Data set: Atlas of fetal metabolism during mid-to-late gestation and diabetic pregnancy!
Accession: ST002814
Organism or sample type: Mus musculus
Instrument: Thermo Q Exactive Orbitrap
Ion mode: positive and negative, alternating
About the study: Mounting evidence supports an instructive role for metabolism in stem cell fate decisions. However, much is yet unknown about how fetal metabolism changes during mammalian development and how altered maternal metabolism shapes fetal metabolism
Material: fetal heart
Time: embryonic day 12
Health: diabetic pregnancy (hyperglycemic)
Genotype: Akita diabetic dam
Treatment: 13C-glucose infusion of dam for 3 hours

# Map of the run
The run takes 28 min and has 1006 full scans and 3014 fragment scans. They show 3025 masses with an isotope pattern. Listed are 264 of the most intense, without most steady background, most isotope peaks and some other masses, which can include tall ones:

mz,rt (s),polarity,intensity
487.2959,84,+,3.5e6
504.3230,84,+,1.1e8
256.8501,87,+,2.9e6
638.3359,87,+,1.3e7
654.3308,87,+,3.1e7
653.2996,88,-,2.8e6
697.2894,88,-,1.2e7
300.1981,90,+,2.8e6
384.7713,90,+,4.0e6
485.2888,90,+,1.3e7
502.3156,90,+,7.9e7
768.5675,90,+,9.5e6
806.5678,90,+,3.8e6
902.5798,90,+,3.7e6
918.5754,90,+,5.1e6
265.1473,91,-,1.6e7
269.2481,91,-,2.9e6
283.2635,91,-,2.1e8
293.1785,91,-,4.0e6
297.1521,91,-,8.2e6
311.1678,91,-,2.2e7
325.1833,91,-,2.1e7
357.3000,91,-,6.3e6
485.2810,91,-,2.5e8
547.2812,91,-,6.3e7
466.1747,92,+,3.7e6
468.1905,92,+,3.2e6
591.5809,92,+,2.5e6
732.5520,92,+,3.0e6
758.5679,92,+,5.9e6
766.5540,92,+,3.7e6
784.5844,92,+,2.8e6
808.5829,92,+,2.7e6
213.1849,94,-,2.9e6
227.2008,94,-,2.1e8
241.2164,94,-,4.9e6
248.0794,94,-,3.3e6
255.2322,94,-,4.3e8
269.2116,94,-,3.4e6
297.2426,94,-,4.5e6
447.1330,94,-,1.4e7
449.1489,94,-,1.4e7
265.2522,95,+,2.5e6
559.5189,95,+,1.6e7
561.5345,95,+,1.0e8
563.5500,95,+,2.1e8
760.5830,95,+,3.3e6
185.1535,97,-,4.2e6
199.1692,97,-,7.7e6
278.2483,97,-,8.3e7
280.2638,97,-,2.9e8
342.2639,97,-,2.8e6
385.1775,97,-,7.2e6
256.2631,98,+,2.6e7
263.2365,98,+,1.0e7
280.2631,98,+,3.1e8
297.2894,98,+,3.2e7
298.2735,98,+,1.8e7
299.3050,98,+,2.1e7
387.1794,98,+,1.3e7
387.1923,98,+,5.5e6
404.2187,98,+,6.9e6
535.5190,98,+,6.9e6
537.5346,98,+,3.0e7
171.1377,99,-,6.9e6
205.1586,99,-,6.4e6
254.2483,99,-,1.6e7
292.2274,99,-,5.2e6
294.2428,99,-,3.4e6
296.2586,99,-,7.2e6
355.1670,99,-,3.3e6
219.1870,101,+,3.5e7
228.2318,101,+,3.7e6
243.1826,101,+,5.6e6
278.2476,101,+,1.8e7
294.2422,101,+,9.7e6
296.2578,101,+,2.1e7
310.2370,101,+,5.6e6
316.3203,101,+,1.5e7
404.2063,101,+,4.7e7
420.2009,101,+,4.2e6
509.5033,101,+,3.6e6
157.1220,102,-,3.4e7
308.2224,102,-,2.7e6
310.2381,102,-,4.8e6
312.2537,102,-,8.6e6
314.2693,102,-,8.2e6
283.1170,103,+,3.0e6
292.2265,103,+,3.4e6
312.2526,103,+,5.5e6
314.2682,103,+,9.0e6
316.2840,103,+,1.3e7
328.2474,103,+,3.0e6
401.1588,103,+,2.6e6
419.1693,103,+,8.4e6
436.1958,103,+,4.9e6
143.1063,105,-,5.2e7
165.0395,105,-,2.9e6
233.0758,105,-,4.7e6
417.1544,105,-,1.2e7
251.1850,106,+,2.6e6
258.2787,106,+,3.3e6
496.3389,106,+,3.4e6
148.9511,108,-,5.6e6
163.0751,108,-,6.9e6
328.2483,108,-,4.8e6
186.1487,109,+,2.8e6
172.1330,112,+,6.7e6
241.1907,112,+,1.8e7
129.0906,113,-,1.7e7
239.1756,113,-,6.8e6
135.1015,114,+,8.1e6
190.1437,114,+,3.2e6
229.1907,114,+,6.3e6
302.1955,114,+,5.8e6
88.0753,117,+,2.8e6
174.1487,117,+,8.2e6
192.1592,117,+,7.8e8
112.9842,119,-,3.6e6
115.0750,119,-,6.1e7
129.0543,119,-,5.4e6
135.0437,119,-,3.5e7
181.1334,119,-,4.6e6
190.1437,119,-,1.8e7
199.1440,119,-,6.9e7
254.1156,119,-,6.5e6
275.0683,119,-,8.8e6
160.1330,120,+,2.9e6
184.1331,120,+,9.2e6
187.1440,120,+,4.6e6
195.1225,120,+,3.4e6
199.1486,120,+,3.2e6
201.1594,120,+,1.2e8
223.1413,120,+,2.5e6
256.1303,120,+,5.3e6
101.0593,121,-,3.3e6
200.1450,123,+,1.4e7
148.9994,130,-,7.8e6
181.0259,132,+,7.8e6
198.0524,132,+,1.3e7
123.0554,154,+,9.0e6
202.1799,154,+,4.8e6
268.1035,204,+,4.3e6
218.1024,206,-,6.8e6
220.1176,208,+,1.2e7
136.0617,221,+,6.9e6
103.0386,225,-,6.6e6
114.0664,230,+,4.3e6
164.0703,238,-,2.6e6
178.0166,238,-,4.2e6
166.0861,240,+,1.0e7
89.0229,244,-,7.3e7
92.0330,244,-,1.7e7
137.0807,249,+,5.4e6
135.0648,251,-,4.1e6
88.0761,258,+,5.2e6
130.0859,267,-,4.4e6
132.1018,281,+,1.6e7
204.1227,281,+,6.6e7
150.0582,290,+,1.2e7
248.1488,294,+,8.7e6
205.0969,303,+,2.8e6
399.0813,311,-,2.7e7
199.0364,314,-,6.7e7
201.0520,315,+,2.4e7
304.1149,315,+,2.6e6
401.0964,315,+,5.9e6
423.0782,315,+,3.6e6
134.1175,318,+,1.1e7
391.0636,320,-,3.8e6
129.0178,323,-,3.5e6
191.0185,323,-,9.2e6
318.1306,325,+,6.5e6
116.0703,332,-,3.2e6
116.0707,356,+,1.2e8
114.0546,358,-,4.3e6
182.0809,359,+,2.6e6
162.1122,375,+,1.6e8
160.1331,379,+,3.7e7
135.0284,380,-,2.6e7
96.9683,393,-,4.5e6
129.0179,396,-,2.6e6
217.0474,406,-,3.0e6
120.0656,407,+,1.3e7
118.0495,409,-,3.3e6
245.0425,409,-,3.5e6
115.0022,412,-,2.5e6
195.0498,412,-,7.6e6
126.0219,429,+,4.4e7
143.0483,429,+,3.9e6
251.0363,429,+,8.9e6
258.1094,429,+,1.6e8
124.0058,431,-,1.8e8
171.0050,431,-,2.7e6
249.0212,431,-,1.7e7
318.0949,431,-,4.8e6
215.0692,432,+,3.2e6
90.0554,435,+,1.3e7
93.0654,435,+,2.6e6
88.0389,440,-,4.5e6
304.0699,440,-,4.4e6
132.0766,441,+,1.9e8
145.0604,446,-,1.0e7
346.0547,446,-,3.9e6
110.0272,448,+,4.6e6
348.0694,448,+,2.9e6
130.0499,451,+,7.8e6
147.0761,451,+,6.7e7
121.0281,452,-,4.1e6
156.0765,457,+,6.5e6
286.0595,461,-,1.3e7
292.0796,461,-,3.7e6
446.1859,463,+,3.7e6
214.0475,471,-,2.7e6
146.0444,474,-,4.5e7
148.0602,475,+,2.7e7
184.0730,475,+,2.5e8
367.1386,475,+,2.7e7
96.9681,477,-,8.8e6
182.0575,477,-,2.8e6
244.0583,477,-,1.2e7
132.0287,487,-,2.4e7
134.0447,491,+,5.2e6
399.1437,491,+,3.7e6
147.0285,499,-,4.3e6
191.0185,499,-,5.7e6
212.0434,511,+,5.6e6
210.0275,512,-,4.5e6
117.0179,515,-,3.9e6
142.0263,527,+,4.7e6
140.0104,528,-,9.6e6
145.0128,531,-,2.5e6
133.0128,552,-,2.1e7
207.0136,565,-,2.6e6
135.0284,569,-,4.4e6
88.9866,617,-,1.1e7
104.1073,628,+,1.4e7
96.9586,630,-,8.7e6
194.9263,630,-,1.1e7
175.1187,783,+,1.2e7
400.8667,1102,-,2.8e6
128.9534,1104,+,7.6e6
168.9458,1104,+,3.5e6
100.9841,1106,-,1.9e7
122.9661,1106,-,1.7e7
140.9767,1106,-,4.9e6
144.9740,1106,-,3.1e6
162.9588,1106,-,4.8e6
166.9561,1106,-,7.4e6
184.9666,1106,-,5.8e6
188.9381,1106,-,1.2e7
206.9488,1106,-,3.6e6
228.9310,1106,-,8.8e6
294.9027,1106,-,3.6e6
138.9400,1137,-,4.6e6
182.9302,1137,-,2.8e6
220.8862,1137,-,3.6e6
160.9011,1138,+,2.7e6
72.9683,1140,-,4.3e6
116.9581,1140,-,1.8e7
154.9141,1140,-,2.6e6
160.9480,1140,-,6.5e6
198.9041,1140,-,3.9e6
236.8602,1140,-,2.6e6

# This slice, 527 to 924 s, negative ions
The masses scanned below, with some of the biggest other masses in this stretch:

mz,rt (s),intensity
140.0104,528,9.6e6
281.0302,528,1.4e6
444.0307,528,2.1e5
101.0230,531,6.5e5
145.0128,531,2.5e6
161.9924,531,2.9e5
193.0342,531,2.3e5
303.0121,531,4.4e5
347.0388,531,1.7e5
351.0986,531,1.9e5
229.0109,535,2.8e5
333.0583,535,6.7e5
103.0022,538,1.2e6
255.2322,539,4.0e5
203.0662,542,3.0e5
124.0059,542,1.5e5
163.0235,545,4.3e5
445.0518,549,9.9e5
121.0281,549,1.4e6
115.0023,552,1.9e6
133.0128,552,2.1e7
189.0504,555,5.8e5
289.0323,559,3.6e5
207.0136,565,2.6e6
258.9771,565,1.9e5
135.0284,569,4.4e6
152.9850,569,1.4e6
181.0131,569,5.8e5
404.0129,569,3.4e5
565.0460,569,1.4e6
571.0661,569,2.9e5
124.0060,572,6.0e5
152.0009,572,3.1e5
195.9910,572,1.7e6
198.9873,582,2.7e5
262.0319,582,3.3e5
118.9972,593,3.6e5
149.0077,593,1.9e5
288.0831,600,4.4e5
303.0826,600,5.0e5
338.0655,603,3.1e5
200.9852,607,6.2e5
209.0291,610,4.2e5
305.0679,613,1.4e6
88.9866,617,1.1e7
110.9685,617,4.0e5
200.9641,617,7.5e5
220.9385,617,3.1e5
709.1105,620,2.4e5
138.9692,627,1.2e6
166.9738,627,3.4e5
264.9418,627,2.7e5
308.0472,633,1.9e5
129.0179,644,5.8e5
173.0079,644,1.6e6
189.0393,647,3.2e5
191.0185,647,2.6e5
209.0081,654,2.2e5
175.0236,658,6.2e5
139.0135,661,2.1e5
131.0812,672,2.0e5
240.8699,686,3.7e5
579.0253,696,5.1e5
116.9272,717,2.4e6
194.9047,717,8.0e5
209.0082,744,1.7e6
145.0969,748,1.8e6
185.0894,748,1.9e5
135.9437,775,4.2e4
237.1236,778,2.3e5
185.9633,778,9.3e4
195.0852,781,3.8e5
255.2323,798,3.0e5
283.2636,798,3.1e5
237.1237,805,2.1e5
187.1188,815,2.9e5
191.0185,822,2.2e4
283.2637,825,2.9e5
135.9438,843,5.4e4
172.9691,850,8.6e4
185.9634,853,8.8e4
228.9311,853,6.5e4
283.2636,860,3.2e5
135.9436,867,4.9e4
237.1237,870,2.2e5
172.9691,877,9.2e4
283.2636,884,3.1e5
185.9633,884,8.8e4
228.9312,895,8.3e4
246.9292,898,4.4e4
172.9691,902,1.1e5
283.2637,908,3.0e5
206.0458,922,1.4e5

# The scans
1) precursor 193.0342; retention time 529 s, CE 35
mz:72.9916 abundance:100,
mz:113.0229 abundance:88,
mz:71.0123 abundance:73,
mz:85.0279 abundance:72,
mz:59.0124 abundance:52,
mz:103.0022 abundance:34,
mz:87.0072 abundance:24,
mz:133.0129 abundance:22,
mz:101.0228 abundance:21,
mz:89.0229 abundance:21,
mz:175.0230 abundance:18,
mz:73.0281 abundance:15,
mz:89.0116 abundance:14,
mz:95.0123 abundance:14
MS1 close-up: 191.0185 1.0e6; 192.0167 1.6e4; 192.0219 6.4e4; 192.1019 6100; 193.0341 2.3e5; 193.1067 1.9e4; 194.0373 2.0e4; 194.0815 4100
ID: Best ion formula, uncertain: C6H9O7-. A better scan would help confirm this. Much of the strong signal is not assigned to this ion.

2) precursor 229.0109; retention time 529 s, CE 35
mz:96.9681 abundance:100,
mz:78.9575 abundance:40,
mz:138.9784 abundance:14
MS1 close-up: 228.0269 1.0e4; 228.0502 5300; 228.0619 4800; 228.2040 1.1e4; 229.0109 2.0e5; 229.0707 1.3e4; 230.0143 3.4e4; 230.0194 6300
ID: Best ion formula, uncertain: C5H10O8P-. This ion alone may not settle the call. Much of the strong signal is not assigned to this ion.

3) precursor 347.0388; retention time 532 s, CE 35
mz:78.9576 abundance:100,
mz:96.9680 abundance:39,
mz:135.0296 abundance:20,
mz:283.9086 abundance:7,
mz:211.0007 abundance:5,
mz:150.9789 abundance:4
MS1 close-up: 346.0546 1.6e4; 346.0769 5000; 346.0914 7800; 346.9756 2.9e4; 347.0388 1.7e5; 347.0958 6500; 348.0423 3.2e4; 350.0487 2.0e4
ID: Best ion formula, uncertain: C10H12N4O8P-. A better scan would help confirm this. Much of the strong signal is not assigned to this ion.

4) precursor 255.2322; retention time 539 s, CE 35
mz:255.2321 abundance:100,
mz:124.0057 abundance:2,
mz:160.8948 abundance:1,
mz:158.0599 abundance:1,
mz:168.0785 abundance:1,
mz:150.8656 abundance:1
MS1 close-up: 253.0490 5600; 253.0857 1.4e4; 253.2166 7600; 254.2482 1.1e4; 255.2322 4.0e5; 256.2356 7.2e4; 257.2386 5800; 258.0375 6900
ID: Best ion formula, uncertain: C16H31O2-.

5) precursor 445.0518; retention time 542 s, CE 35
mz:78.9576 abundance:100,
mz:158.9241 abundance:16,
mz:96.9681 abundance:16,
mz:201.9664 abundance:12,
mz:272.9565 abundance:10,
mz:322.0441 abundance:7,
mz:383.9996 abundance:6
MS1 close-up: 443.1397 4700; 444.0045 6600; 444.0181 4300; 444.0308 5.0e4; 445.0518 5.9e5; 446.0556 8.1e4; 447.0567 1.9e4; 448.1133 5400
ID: Likely Cdp-ethanolamine, NCCOP(=O)(O)OP(=O)(O)OCC1OC(n2ccc(N)nc2=O)C(O)C1O (C11H20N4O11P2, [M-H]-).

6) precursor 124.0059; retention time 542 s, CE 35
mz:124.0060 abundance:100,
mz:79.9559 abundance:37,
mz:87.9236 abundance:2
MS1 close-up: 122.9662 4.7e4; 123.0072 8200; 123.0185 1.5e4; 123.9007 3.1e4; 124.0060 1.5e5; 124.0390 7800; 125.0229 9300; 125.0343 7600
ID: Reads as inorganic or metal-containing ion. A better scan would help confirm this.

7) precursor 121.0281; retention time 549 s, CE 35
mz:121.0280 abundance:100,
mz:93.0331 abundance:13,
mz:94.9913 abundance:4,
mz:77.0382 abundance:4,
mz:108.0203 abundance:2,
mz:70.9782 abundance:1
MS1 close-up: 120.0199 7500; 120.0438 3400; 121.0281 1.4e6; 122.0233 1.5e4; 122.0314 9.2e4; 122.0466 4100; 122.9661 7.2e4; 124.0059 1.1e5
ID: Mass differences fit CO to 93.0331, CO2 to 77.0382. By mass alone: 108.0203 C4H2N3O-. No confident formula. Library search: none.

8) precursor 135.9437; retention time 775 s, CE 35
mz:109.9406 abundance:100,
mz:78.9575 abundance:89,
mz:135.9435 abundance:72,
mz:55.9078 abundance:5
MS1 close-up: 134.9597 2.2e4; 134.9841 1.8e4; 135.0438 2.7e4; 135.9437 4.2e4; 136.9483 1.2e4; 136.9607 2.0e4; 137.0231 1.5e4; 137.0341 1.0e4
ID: Reads as inorganic or metal-containing ion. A better scan would help confirm this.

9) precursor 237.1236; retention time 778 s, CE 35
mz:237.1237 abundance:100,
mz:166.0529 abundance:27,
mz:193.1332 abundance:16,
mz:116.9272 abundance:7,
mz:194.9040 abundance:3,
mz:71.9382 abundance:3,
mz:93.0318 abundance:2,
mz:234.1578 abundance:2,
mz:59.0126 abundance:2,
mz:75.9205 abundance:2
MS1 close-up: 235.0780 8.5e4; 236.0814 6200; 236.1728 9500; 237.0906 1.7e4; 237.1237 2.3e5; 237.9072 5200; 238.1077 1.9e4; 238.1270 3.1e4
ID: Best ion formula, uncertain: C12H17N2O3-. A better scan would help confirm this.

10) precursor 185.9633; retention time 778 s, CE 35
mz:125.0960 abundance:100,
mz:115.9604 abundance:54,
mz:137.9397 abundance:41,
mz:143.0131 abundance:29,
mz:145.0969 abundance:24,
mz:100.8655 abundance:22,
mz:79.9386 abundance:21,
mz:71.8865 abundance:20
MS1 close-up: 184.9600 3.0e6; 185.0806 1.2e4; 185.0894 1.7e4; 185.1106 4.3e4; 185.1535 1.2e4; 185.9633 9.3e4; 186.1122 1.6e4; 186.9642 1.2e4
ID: Reads as inorganic or metal-containing ion. A better scan would help confirm this.

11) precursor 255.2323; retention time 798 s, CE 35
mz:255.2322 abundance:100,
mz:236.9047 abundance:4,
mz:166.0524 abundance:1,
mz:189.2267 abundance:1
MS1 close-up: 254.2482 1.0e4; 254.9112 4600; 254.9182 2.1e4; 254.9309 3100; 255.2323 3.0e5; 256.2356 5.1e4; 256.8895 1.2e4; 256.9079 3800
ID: Best ion formula, uncertain: C16H31O2-.

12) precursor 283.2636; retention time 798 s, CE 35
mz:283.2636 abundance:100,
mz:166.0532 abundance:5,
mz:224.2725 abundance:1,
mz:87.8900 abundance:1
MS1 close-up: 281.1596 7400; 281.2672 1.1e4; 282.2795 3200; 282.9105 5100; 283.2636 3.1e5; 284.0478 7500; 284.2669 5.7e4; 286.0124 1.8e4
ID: Ion formula C18H35O2-; adduct and structure open.

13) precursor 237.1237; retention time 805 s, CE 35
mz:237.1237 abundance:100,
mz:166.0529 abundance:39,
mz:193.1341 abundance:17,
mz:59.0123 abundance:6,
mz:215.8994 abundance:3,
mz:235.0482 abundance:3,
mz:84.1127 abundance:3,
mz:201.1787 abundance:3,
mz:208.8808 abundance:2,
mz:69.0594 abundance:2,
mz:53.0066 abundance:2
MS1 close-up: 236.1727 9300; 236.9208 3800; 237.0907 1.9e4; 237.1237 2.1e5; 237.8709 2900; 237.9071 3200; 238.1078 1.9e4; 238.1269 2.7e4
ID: Best ion formula, uncertain: C12H17N2O3-. A better scan would help confirm this.

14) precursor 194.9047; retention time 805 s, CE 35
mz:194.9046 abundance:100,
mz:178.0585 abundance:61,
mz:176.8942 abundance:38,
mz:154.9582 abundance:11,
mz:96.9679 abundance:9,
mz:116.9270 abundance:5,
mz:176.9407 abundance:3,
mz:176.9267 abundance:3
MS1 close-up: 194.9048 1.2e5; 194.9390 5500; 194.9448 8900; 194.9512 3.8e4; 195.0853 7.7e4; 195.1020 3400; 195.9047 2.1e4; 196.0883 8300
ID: Reads as inorganic or metal-containing ion. The spectrum may be mixed.

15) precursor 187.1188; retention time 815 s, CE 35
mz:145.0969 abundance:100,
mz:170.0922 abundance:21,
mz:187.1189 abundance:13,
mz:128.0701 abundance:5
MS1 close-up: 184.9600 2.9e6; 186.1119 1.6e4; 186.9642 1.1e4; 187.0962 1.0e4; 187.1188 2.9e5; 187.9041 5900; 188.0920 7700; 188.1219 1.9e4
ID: [M-H]- of C7H16N4O2; best candidate, uncertain: Homoarginine, N=C(N)NCCCCC(N)C(=O)O.

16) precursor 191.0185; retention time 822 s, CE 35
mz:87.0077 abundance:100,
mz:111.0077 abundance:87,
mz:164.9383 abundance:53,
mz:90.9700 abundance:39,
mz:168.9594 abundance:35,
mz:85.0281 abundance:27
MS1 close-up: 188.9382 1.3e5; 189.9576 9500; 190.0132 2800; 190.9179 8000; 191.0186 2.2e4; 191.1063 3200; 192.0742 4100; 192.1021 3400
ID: Ion formula C6H7O7-; adduct and structure open. A better scan would help confirm this.

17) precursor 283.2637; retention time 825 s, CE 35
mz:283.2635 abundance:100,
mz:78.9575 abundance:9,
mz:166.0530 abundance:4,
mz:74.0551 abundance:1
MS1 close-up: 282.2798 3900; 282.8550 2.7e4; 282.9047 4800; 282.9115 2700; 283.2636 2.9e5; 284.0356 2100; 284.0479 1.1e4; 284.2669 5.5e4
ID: Ion formula C18H35O2-; adduct and structure open.

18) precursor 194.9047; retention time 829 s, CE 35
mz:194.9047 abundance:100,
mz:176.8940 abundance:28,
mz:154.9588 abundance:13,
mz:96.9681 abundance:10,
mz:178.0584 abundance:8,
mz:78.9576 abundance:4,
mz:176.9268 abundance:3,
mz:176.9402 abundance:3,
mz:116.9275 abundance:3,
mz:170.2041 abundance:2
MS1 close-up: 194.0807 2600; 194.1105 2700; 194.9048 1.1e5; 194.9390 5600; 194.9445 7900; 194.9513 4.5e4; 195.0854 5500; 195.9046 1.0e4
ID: Reads as inorganic or metal-containing ion.

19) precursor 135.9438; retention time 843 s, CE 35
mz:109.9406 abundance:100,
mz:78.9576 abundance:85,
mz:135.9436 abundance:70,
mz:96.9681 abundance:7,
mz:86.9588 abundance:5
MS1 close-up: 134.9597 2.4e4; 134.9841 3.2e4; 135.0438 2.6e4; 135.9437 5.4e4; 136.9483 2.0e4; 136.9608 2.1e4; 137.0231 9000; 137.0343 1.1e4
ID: Reads as inorganic or metal-containing ion.

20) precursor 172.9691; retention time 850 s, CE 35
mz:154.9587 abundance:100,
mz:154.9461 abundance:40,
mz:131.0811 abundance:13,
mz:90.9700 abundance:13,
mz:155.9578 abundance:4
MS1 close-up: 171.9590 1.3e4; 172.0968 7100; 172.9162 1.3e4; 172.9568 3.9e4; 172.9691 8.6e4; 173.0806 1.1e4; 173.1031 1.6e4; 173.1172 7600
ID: Reads as inorganic or metal-containing ion. The spectrum may be mixed.

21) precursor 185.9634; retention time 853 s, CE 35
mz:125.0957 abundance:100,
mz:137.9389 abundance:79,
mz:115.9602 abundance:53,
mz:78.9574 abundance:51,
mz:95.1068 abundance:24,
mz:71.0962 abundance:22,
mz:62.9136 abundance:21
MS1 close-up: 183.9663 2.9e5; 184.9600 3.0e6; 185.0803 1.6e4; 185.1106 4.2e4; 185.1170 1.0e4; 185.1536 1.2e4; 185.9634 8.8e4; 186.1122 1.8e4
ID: Reads as inorganic or metal-containing ion.

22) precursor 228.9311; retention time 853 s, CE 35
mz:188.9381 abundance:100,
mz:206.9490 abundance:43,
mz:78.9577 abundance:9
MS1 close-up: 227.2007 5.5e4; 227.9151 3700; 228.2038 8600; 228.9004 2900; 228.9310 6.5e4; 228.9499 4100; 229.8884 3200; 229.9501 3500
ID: Reads as inorganic or metal-containing ion.

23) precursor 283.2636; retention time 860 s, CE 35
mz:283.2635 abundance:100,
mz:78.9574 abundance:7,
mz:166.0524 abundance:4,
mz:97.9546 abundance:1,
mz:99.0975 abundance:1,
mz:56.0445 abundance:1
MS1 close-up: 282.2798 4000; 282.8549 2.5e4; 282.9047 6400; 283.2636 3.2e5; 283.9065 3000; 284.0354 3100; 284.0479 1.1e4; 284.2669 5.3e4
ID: Ion formula C18H35O2-; adduct and structure open.

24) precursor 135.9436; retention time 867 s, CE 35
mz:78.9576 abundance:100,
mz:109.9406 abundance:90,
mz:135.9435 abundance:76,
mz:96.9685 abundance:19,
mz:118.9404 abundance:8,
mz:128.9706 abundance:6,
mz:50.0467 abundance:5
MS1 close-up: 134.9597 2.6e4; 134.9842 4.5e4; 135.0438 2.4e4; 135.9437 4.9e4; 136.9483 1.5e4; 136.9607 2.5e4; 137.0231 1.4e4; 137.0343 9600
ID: Reads as inorganic or metal-containing ion.

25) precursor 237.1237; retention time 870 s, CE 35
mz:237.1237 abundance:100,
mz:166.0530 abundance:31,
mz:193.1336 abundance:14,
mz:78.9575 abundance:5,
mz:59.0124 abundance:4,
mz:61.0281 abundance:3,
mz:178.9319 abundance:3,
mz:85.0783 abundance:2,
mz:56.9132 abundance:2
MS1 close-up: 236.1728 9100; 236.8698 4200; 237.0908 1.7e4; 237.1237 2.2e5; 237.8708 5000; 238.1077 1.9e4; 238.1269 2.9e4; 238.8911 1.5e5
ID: Best ion formula, uncertain: C12H17N2O3-. A better scan would help confirm this.

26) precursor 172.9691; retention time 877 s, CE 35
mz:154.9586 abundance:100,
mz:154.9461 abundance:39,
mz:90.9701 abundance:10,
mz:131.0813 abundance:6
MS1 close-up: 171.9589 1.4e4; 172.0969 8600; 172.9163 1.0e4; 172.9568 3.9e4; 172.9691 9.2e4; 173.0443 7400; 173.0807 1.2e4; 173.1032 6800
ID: Reads as inorganic or metal-containing ion. The spectrum may be mixed.

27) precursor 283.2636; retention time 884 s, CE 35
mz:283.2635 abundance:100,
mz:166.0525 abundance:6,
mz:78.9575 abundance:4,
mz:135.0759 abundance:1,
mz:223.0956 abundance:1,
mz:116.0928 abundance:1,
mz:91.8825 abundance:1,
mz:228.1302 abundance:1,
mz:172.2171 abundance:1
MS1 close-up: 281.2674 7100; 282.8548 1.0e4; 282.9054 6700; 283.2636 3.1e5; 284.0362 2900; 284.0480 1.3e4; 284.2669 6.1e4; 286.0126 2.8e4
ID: Best ion formula, uncertain: C18H35O2-.

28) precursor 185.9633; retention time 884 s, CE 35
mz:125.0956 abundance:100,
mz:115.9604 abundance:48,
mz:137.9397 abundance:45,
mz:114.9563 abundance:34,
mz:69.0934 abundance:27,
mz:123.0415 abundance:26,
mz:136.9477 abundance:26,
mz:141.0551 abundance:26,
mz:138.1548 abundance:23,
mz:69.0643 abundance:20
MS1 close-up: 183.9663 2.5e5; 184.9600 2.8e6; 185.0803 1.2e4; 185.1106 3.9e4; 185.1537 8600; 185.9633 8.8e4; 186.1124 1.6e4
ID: Reads as inorganic or metal-containing ion.

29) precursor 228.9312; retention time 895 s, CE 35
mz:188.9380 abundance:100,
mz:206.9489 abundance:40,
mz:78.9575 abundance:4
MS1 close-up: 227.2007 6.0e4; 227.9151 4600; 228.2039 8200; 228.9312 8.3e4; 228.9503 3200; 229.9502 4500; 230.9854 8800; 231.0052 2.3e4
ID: Reads as inorganic or metal-containing ion.

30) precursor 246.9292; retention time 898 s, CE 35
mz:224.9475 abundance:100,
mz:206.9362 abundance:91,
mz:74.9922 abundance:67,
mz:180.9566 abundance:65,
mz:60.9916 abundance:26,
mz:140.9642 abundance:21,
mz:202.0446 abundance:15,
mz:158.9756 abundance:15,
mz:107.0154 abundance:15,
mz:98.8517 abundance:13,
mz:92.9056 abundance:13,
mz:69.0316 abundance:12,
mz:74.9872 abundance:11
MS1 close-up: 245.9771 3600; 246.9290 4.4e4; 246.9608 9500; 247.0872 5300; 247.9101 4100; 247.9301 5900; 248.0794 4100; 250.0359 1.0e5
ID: Reads as inorganic or metal-containing ion.

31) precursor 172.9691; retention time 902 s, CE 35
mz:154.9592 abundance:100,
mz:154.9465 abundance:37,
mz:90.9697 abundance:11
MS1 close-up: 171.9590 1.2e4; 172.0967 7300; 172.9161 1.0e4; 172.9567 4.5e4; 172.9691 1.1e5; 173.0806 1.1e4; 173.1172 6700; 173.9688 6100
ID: Reads as inorganic or metal-containing ion.

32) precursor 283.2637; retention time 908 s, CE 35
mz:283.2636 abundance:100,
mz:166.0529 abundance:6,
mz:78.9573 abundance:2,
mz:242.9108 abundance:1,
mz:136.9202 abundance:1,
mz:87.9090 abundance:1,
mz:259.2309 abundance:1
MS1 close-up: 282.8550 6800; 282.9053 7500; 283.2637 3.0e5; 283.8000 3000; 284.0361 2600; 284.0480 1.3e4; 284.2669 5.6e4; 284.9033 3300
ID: Best ion formula, uncertain: C18H35O2-.

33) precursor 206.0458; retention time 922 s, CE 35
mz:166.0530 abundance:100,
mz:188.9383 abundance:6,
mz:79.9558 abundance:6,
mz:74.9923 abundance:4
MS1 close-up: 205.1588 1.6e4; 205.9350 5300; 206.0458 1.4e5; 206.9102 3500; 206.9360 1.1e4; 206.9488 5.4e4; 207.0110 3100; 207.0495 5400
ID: Candidate ion formulas, none certain: C7H9FNO5- 0.86. Top candidate: [M-H]- of C7H10FNO5. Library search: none.

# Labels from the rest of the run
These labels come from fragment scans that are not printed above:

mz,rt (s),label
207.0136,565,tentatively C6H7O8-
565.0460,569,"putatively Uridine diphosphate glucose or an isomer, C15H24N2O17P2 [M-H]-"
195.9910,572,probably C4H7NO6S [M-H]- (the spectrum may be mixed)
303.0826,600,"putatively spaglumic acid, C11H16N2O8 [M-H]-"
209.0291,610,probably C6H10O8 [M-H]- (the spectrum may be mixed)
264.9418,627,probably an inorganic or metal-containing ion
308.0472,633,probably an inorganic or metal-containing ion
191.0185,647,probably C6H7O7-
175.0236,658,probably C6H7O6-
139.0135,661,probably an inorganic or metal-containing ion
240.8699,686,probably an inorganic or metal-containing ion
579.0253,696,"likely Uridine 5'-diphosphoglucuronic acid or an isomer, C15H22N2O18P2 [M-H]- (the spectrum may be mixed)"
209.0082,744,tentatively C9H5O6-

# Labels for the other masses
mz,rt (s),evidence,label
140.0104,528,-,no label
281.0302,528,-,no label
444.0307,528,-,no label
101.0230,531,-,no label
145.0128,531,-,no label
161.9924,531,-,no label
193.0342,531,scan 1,tentatively C6H9O7- (the spectrum may be mixed)
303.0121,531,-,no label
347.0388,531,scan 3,tentatively C10H12N4O8P- (the spectrum may be mixed)
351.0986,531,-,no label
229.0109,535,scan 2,tentatively C5H10O8P- (the spectrum may be mixed)
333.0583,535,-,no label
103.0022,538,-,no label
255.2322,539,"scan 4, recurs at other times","tentatively C16H31O2- (perhaps background, or a peak's tail)"
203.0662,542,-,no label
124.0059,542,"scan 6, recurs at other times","probably an inorganic or metal-containing ion (perhaps background, or a peak's tail)"
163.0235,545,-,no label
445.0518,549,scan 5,"likely Cdp-ethanolamine, C11H20N4O11P2 [M-H]-"
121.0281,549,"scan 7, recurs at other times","no label (perhaps background, or a peak's tail)"
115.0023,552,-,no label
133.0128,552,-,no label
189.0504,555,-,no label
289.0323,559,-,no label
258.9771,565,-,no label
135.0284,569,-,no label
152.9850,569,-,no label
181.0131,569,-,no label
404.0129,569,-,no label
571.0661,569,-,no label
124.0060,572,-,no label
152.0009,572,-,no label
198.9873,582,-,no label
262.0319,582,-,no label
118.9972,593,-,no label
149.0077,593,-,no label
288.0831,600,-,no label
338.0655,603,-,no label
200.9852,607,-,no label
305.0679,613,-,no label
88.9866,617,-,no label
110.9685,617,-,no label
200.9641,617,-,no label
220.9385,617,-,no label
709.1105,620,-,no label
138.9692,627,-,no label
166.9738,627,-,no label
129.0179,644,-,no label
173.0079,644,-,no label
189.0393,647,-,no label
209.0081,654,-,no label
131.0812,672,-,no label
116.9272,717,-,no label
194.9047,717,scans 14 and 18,probably an inorganic or metal-containing ion
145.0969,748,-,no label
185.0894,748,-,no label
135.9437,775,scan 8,probably an inorganic or metal-containing ion
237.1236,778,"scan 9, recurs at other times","tentatively C12H17N2O3- (perhaps background, or a peak's tail)"
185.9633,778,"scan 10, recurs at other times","probably an inorganic or metal-containing ion (perhaps background, or a peak's tail)"
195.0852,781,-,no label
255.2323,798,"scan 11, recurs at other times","tentatively C16H31O2- (perhaps background, or a peak's tail)"
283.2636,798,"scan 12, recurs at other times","probably C18H35O2- (perhaps background, or a peak's tail)"
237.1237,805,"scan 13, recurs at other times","tentatively C12H17N2O3- (perhaps background, or a peak's tail)"
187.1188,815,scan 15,"tentatively Homoarginine, C7H16N4O2 [M-H]-"
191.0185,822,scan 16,probably C6H7O7-
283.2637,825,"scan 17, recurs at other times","probably C18H35O2- (perhaps background, or a peak's tail)"
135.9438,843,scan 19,probably an inorganic or metal-containing ion
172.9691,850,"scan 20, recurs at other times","probably an inorganic or metal-containing ion (perhaps background, or a peak's tail)"
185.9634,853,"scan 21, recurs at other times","probably an inorganic or metal-containing ion (perhaps background, or a peak's tail)"
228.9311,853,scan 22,probably an inorganic or metal-containing ion
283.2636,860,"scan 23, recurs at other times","probably C18H35O2- (perhaps background, or a peak's tail)"
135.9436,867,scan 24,probably an inorganic or metal-containing ion
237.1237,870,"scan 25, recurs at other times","tentatively C12H17N2O3- (perhaps background, or a peak's tail)"
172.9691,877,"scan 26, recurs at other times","probably an inorganic or metal-containing ion (perhaps background, or a peak's tail)"
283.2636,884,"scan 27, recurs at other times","tentatively C18H35O2- (perhaps background, or a peak's tail)"
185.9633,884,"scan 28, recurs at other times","probably an inorganic or metal-containing ion (perhaps background, or a peak's tail)"
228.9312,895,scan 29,probably an inorganic or metal-containing ion
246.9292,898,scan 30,probably an inorganic or metal-containing ion
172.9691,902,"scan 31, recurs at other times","probably an inorganic or metal-containing ion (perhaps background, or a peak's tail)"
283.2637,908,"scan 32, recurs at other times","tentatively C18H35O2- (perhaps background, or a peak's tail)"
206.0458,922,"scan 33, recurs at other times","no label (perhaps background, or a peak's tail)"